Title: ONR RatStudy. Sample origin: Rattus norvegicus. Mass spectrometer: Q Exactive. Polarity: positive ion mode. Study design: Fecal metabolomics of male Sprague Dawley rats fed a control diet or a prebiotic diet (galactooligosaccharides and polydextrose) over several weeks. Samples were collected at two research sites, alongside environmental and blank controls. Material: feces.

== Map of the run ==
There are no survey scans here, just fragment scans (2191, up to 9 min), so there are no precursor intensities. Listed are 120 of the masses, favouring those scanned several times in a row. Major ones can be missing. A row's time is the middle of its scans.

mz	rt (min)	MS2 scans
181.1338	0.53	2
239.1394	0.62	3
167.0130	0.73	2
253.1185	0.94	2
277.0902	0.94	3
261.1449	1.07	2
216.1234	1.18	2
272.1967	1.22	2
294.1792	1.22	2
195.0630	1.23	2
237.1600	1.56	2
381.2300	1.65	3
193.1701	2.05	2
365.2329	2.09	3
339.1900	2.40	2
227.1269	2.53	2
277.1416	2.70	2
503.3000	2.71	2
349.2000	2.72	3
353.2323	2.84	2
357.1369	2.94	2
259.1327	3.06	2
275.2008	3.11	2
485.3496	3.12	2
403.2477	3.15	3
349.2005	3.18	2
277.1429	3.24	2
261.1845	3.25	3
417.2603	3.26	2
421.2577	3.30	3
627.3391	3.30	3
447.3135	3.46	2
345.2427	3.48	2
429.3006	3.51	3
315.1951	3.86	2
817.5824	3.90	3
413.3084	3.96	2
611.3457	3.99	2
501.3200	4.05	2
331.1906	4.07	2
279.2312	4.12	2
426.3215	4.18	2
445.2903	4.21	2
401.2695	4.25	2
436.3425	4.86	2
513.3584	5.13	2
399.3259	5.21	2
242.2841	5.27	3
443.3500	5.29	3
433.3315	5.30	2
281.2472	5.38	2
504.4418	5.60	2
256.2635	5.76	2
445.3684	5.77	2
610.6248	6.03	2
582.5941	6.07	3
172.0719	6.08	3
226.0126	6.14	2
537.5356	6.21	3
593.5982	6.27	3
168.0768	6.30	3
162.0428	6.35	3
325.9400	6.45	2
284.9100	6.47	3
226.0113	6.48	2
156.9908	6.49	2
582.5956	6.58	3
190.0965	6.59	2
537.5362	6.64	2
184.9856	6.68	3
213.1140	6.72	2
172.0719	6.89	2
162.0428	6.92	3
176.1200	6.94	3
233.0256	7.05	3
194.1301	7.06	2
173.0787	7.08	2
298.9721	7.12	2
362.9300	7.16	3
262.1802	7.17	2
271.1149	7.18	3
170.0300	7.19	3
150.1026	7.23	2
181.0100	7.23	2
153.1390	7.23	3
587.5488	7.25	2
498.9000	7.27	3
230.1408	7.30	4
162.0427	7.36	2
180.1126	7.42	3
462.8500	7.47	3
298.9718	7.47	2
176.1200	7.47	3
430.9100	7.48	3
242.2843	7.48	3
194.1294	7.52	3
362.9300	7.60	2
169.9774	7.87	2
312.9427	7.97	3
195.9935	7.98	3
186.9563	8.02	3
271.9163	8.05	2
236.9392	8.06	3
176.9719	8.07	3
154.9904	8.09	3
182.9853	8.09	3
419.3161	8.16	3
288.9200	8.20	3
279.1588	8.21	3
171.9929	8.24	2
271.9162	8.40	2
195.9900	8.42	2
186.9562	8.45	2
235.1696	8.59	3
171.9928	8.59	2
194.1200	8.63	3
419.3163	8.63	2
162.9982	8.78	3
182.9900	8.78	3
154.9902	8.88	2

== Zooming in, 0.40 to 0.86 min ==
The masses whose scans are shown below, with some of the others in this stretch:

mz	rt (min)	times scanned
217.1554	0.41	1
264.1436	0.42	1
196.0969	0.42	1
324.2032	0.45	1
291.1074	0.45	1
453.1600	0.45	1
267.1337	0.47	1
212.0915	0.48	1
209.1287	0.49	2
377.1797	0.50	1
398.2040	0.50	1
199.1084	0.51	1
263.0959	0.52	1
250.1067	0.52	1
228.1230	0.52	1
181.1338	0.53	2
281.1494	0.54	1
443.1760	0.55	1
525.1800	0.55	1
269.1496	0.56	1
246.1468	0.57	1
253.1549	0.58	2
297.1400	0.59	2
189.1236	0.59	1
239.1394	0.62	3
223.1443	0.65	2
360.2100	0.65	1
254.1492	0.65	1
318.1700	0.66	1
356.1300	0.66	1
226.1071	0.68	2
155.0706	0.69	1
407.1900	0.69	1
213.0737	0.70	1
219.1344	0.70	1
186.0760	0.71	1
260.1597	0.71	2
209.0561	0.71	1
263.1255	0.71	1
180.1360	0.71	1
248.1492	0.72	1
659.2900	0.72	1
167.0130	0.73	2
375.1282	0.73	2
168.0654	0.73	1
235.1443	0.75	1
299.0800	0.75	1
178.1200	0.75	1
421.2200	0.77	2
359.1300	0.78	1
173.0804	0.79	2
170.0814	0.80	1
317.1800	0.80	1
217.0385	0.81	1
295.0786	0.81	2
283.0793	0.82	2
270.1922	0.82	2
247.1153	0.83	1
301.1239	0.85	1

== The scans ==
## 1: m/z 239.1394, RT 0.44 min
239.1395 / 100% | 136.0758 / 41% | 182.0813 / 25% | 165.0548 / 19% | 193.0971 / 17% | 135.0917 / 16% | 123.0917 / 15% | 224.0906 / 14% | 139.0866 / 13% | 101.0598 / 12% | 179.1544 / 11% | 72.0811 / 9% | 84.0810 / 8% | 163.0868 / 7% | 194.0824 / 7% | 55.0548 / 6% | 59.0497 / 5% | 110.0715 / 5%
Ion C12H19N2O3+, likely [M+H]+ of C12H18N2O3; structure open. Estimated probability 0.81.
Candidates for C12H18N2O3 [M+H]+, with the chance of each: NCCCNC(Cc1ccc(O)cc1)C(=O)O: 0.37; something else: 0.63
Annotated peaks: m/z 55.0548 C4H7+; m/z 59.0497 C3H7O+; m/z 72.0811 C4H10N+; m/z 84.0810 C5H10N+; m/z 101.0598 C5H9O2+; m/z 123.0917 C7H11N2+; m/z 135.0917 C8H11N2+; m/z 136.0758 C8H10NO+; m/z 139.0866 C7H11N2O+; m/z 163.0868 C9H11N2O+ (loss of C3H8O2); m/z 165.0548 C9H9O3+ (loss of C3H10N2); m/z 182.0813 C9H12NO3+ (loss of C3H7N); m/z 193.0971 C10H13N2O2+ (loss of C2H6O); m/z 194.0824 C10H12NO3+ (loss of C2H7N); m/z 239.1395 C12H19N2O3+ (precursor)

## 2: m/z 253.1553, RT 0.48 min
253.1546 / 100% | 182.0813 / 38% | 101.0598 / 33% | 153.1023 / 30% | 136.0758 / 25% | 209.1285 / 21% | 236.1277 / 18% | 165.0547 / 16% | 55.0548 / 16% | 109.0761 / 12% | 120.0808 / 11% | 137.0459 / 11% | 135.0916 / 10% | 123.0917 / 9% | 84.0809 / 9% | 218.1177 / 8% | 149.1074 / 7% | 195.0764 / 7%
Ion formula probably C13H21N2O3+. A better scan would help confirm this. Estimated probability 0.81.
Candidates for C13H20N2O3 [M+H]+, with the chance of each: NCCCCNC(Cc1ccc(O)cc1)C(=O)O: 0.41; something else: 0.59
Annotated peaks: m/z 55.0548 C4H7+; m/z 84.0809 C5H10N+; m/z 101.0598 C5H9O2+; m/z 109.0761 C6H9N2+; m/z 120.0808 C8H10N+; m/z 123.0917 C7H11N2+; m/z 135.0916 C8H11N2+; m/z 136.0758 C8H10NO+; m/z 149.1074 C9H13N2+; m/z 153.1023 C8H13N2O+; m/z 165.0547 C9H9O3+ (loss of C4H12N2); m/z 182.0813 C9H12NO3+ (loss of C4H9N); m/z 195.0764 C9H11N2O3+ (loss of C4H10); m/z 209.1285 C11H17N2O2+ (loss of C2H4O); m/z 218.1177 C13H16NO2+ (loss of H2O + NH3); m/z 236.1277 C13H18NO3+ (loss of NH3); m/z 253.1546 C13H21N2O3+ (precursor)

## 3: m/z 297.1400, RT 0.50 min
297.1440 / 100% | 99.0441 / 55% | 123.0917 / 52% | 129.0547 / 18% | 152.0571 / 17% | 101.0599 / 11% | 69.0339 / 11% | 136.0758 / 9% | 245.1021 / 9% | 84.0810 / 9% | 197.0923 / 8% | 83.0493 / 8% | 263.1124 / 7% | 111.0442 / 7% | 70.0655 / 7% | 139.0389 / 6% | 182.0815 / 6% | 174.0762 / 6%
Small ions: 123.0917 C7H11N2+, 84.0810 C5H10N+, 70.0655 C4H8N+, 69.0339 C4H5O+.

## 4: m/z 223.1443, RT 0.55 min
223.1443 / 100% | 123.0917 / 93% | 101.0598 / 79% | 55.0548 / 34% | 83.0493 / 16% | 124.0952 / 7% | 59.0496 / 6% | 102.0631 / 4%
Ion formula probably C12H19N2O2+. Estimated probability 0.84.
Annotated peaks: m/z 55.0548 C4H7+; m/z 59.0496 C3H7O+; m/z 83.0493 C5H7O+; m/z 101.0598 C5H9O2+; m/z 123.0917 C7H11N2+; m/z 223.1443 C12H19N2O2+ (precursor)

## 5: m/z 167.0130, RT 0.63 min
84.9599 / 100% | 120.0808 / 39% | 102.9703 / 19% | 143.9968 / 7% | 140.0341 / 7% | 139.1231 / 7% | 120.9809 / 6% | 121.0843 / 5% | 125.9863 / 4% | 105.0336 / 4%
Probably not a sample metabolite as such: calcium adduct ion, CaC5H7N2O2+. Estimated probability 0.86.

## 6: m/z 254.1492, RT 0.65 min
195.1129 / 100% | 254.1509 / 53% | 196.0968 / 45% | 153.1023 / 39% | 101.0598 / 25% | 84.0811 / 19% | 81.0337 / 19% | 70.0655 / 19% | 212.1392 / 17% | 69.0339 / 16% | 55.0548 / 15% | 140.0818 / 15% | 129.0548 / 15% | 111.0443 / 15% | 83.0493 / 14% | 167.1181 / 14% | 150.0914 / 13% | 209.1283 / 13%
Ion formula probably C12H20N3O3+. A better scan would help confirm this. Estimated probability 0.69.
Annotated peaks: m/z 55.0548 C4H7+; m/z 69.0339 C4H5O+; m/z 70.0655 C4H8N+; m/z 81.0337 C5H5O+; m/z 83.0493 C5H7O+; m/z 84.0811 C5H10N+; m/z 101.0598 C5H9O2+; m/z 111.0443 C6H7O2+; m/z 129.0548 C6H9O3+; m/z 140.0818 C6H10N3O+; m/z 150.0914 C9H12NO+; m/z 153.1023 C8H13N2O+; m/z 167.1181 C9H15N2O+ (loss of C3H5NO2); m/z 195.1129 C10H15N2O2+ (loss of C2H5NO); m/z 196.0968 C10H14NO3+ (loss of C2H6N2); m/z 209.1283 C11H17N2O2+ (loss of CH3NO); m/z 212.1392 C10H18N3O2+ (loss of C2H2O); m/z 254.1509 C12H20N3O3+ (precursor)

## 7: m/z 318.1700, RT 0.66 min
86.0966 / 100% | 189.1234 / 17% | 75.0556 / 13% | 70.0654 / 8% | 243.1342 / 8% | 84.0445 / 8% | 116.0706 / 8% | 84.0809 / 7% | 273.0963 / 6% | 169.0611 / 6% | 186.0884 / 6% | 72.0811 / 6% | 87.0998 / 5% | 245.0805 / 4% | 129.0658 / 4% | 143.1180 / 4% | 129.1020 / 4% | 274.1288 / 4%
Ion formula probably C18H24NO4+. A better scan would help confirm this. Estimated probability 0.76.
Annotated peaks: m/z 70.0654 C4H8N+; m/z 72.0811 C4H10N+; m/z 84.0445 C4H6NO+; m/z 84.0809 C5H10N+; m/z 86.0966 C5H12N+; m/z 116.0706 C5H10NO2+; m/z 245.0805 C14H13O4+ (loss of C4H11N)

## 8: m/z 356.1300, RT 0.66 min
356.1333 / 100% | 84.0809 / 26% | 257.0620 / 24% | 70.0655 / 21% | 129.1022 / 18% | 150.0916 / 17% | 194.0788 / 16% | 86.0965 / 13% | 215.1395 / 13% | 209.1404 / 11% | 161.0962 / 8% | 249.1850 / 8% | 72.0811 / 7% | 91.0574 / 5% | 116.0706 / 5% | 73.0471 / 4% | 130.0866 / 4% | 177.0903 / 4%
Losses from the precursor: C6H10O5 to 194.0788. Small ions: 130.0866 C6H12NO2+, 116.0706 C5H10NO2+, 86.0965 C5H12N+, 84.0809 C5H10N+, 72.0811 C4H10N+, 70.0655 C4H8N+.

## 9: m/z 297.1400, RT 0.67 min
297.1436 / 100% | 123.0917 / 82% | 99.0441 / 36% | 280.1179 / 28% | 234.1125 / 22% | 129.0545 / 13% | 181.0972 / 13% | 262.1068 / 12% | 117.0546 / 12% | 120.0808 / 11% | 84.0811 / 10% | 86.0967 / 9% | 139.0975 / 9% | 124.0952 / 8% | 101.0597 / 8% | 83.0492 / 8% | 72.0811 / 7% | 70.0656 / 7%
Small ions: 120.0808 C8H10N+, 86.0967 C5H12N+, 84.0811 C5H10N+, 72.0811 C4H10N+, 70.0656 C4H8N+.

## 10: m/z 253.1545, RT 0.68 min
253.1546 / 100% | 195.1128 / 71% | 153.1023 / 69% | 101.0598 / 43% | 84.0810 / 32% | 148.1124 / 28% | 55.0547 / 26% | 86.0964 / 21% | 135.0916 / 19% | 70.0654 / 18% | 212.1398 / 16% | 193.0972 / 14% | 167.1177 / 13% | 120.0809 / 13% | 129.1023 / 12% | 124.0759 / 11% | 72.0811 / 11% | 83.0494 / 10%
Ion C13H21N2O3+, likely [M+H]+ of C13H20N2O3; structure open. Estimated probability 0.73.
Annotated peaks: m/z 55.0547 C4H7+; m/z 70.0654 C4H8N+; m/z 72.0811 C4H10N+; m/z 83.0494 C5H7O+; m/z 84.0810 C5H10N+; m/z 86.0964 C5H12N+; m/z 101.0598 C5H9O2+; m/z 120.0809 C8H10N+; m/z 124.0759 C7H10NO+; m/z 129.1023 C6H13N2O+; m/z 135.0916 C8H11N2+; m/z 148.1124 C10H14N+; m/z 153.1023 C8H13N2O+; m/z 167.1177 C9H15N2O+ (loss of C4H6O2); m/z 193.0972 C10H13N2O2+ (loss of C3H8O); m/z 195.1128 C10H15N2O2+ (loss of C3H6O); m/z 253.1546 C13H21N2O3+ (precursor)

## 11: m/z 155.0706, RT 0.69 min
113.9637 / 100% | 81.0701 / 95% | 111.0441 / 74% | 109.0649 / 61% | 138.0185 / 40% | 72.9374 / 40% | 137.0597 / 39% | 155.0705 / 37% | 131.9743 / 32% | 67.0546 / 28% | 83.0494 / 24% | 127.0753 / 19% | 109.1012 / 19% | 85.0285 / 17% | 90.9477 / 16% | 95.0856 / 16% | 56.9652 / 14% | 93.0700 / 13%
Ion formula C8H11O3+; adduct and structure open. Estimated probability 1.00.
Annotated peaks: m/z 67.0546 C5H7+ (loss of C3H4O3); m/z 81.0701 C6H9+ (loss of C2H2O3); m/z 83.0494 C5H7O+ (loss of C3H4O2); m/z 85.0285 C4H5O2+ (loss of C4H6O); m/z 93.0700 C7H9+ (loss of CH2O3); m/z 109.0649 C7H9O+ (loss of CH2O2); m/z 111.0441 C6H7O2+ (loss of C2H4O); m/z 127.0753 C7H11O2+ (loss of CO); m/z 137.0597 C8H9O2+ (loss of H2O); m/z 155.0705 C8H11O3+ (precursor)

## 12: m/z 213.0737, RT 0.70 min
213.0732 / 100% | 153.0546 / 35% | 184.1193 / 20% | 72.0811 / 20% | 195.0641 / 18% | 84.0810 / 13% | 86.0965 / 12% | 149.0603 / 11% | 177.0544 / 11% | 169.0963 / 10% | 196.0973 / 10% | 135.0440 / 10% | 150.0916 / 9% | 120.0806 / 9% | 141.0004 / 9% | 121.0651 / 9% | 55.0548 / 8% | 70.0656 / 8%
Losses from the precursor: H2O to 195.0641. Small ions: 120.0806 C8H10N+, 70.0656 C4H8N+, 55.0548 C4H7+.

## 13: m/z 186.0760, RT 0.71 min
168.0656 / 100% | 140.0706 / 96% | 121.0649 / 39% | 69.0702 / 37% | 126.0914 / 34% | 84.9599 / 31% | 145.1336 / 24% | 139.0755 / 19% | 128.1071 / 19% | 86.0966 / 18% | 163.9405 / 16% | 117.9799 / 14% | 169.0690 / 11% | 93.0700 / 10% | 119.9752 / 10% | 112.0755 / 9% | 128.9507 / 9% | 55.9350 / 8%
Ion C8H12NO4+, likely [M+H]+ of C8H11NO4; structure open. Estimated probability 0.81.
Annotated peaks: m/z 69.0702 C5H9+; m/z 86.0966 C5H12N+ (loss of C3O4); m/z 93.0700 C7H9+ (loss of CH3NO4); m/z 112.0755 C6H10NO+ (loss of C2H2O3); m/z 140.0706 C7H10NO2+ (loss of CH2O2); m/z 168.0656 C8H10NO3+ (loss of H2O)

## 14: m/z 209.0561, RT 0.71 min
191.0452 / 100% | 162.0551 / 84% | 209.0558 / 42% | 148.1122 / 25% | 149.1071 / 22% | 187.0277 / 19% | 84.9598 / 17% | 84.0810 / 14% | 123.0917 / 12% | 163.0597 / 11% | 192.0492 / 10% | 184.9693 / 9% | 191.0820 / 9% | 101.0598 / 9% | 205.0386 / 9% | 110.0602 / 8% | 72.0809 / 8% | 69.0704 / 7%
Losses from the precursor: H2O to 191.0452. Tentative formulas, best first: C9H9N2O4+ 0.88. If right, neutral C9H8N2O4, [M+H]+. If C9H9N2O4+: fragments: 191.0452 C9H7N2O3+, 110.0602 C6H8NO+.

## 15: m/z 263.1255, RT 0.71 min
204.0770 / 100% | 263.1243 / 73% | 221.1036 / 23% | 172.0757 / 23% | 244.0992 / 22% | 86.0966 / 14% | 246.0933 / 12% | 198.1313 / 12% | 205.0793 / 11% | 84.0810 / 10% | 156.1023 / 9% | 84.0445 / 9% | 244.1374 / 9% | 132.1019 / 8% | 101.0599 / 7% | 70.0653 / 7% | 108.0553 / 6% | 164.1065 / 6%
Small ions: 156.1023 C8H14NO2+, 108.0553 C5H6N3+, 86.0966 C5H12N+, 84.0810 C5H10N+, 84.0445 C4H6NO+, 70.0653 C4H8N+. Tentative formulas, best first: C11H15N6O2+ 0.12.

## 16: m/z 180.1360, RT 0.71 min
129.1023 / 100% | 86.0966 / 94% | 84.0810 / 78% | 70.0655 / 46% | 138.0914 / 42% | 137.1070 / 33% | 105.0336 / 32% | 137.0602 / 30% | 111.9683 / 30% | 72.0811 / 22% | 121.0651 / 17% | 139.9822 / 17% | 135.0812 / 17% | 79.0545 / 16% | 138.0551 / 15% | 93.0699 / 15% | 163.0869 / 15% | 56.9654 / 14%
Ion formula probably C11H18NO+. Estimated probability 0.85.
Annotated peaks: m/z 70.0655 C4H8N+; m/z 72.0811 C4H10N+; m/z 79.0545 C6H7+; m/z 84.0810 C5H10N+ (loss of C6H8O); m/z 86.0966 C5H12N+ (loss of C6H6O); m/z 93.0699 C7H9+ (loss of C4H9NO); m/z 121.0651 C8H9O+ (loss of C3H9N); m/z 135.0812 C9H11O+ (loss of C2H7N); m/z 138.0914 C8H12NO+ (loss of C3H6)

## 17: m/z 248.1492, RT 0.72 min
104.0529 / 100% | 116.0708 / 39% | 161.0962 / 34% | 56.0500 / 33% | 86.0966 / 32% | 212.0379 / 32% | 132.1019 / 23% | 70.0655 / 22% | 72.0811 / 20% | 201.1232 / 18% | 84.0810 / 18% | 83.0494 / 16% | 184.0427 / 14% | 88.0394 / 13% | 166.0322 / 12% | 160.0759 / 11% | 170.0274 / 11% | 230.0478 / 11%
Ion formula probably C11H22NO5+. The call may need more than this one scan.

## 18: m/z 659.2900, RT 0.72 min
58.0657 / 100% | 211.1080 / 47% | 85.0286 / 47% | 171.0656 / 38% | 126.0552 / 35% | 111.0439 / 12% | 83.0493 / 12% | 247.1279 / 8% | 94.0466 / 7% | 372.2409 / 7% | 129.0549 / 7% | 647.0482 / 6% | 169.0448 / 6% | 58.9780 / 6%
Small ions: 129.0549 C6H9O3+, 85.0286 C4H5O2+, 58.0657 C3H8N+.

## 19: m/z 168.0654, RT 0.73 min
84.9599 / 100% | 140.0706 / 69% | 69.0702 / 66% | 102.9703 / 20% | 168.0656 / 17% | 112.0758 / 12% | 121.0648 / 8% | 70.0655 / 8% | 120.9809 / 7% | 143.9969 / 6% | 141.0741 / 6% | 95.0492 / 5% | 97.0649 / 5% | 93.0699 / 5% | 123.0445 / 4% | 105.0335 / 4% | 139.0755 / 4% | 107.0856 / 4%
Appears at about the same time as scan 13, and the two masses fit one molecule, C8H11NO4, as [M+H]+ there and [M+H-H2O]+ here. So this ion is probably C8H10NO3+.
Annotated peaks: m/z 69.0702 C5H9+ (loss of C3HNO3); m/z 70.0655 C4H8N+ (loss of C4H2O3); m/z 93.0699 C7H9+ (loss of CHNO3); m/z 95.0492 C6H7O+ (loss of C2H3NO2); m/z 97.0649 C6H9O+ (loss of C2HNO2); m/z 105.0335 C7H5O+ (loss of CH5NO2); m/z 112.0758 C6H10NO+ (loss of C2O2); m/z 123.0445 C7H7O2+ (loss of CH3NO); m/z 140.0706 C7H10NO2+ (loss of CO); m/z 168.0656 C8H10NO3+ (precursor)

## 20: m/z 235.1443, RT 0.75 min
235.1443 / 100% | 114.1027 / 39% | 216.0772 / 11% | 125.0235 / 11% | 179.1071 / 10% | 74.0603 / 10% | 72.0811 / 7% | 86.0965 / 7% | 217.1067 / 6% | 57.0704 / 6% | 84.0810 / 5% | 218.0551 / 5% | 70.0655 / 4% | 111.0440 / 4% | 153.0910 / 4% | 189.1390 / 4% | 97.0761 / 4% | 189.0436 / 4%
Ion formula probably C13H19N2O2+.

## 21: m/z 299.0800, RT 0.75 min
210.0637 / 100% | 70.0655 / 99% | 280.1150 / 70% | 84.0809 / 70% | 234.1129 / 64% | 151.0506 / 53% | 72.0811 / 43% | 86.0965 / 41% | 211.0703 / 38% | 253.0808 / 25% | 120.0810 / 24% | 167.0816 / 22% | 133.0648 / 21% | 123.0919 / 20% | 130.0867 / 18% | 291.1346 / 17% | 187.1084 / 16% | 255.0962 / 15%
Small ions: 130.0867 C6H12NO2+, 123.0919 C7H11N2+, 120.0810 C8H10N+, 86.0965 C5H12N+, 84.0809 C5H10N+, 72.0811 C4H10N+, 70.0655 C4H8N+.

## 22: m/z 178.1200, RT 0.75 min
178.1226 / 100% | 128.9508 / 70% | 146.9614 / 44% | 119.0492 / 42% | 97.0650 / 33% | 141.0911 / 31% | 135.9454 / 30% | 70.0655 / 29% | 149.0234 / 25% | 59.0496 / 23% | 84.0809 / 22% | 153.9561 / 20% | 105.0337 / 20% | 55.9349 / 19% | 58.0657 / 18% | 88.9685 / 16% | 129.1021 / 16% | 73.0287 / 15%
Ion C11H16NO+, likely [M+H]+ of C11H15NO; structure open.

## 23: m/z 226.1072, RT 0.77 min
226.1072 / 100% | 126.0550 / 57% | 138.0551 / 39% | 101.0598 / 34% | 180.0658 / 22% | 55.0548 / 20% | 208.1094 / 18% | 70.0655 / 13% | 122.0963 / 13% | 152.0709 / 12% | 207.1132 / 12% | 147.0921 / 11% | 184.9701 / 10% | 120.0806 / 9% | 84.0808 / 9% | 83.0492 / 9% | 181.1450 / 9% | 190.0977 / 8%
Ion formula probably C11H16NO4+. Estimated probability 0.80.
Annotated peaks: m/z 55.0548 C4H7+; m/z 70.0655 C4H8N+; m/z 83.0492 C5H7O+; m/z 84.0808 C5H10N+; m/z 101.0598 C5H9O2+; m/z 120.0806 C8H10N+; m/z 122.0963 C8H12N+; m/z 126.0550 C6H8NO2+; m/z 138.0551 C7H8NO2+ (loss of C4H8O2); m/z 152.0709 C8H10NO2+ (loss of C3H6O2); m/z 180.0658 C9H10NO3+ (loss of C2H6O); m/z 226.1072 C11H16NO4+ (precursor)

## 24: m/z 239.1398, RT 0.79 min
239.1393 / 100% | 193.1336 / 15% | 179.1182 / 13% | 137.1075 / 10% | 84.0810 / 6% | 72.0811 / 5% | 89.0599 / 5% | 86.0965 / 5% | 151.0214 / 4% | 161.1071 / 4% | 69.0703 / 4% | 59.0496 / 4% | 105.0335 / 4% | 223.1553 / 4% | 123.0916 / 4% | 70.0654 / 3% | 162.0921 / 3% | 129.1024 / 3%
Ion C12H19N2O3+, likely [M+H]+ of C12H18N2O3; structure open. Estimated probability 0.72.
Annotated peaks: m/z 59.0496 C3H7O+; m/z 69.0703 C5H9+; m/z 70.0654 C4H8N+; m/z 72.0811 C4H10N+; m/z 84.0810 C5H10N+; m/z 86.0965 C5H12N+; m/z 105.0335 C7H5O+; m/z 123.0916 C7H11N2+; m/z 129.1024 C6H13N2O+; m/z 137.1075 C8H13N2+; m/z 161.1071 C10H13N2+ (loss of C2H6O3); m/z 162.0921 C10H12NO+ (loss of C2H7NO2); m/z 179.1182 C10H15N2O+ (loss of C2H4O2); m/z 193.1336 C11H17N2O+ (loss of CH2O2); m/z 239.1393 C12H19N2O3+ (precursor)

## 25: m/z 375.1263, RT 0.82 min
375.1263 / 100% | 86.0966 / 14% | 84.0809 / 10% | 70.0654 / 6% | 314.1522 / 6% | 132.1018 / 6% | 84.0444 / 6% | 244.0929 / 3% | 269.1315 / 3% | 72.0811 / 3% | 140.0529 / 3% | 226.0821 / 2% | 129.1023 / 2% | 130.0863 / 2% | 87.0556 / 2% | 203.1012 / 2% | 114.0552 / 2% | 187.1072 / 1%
Small ions: 114.0552 C5H8NO2+, 87.0556 C3H7N2O+, 86.0966 C5H12N+, 84.0809 C5H10N+, 84.0444 C4H6NO+, 72.0811 C4H10N+, 70.0654 C4H8N+.

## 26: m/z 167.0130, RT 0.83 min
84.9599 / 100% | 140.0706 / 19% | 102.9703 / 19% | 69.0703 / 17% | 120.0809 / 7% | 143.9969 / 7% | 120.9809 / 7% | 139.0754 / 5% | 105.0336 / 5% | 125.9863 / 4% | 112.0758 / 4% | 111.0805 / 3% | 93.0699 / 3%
Probably not a sample metabolite as such: calcium adduct ion, CaC5H7N2O2+. Estimated probability 0.86.

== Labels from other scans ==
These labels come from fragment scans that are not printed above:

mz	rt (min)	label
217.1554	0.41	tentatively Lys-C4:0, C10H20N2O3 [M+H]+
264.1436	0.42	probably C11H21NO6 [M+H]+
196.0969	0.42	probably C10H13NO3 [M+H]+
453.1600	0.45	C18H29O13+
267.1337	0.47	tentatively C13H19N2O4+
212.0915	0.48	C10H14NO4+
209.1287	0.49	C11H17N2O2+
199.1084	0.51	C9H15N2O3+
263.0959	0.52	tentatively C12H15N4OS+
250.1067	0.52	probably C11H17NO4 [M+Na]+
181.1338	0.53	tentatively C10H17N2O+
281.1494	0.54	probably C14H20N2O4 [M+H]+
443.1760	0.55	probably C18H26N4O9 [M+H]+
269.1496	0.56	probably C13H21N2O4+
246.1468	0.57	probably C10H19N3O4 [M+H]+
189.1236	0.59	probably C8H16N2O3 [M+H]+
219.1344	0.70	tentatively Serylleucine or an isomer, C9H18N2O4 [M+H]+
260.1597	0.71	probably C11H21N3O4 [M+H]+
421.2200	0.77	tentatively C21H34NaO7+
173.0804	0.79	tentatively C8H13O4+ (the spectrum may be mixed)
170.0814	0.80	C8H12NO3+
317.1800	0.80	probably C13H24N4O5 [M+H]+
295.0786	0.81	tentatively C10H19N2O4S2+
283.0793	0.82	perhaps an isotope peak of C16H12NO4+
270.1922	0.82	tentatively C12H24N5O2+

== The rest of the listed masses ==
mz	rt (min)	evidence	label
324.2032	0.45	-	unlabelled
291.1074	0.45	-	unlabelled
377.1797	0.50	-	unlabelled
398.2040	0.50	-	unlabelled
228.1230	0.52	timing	probably [M+H]+ of the molecule that gives 250.1067 (C11H17NO4)
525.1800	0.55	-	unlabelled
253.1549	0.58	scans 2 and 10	probably C13H20N2O3 [M+H]+
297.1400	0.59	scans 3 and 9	unlabelled
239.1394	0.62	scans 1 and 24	probably C12H18N2O3 [M+H]+
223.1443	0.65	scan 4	tentatively C12H19N2O2+
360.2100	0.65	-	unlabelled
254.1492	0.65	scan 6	tentatively C12H20N3O3+
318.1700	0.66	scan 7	tentatively C18H24NO4+
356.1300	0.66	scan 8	unlabelled
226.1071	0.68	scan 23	tentatively C11H16NO4+
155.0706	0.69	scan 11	C8H11O3+
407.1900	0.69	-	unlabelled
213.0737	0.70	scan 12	unlabelled
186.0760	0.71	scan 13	probably C8H11NO4 [M+H]+
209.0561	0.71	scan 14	unlabelled
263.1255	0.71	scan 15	unlabelled
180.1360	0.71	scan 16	tentatively C11H18NO+
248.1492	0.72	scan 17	tentatively C11H22NO5+
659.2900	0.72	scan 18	unlabelled
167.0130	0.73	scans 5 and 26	probably a calcium adduct ion
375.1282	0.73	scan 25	unlabelled
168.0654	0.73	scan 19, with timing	probably [M+H-H2O]+ of the molecule that gives 186.0760 (C8H11NO4)
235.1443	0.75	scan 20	tentatively C13H19N2O2+
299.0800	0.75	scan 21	unlabelled
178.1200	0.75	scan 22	probably C11H15NO [M+H]+
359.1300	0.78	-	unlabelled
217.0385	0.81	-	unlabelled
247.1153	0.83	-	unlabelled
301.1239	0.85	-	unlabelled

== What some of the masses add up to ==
- At 0.52 min, 2 masses probably come from one molecule, C11H17NO4: 250.1067 [M+Na]+ and 228.1230 [M+H]+.
- At 0.71 min, 2 masses probably come from one molecule, C8H11NO4: 186.0760 [M+H]+ and 168.0654 [M+H-H2O]+.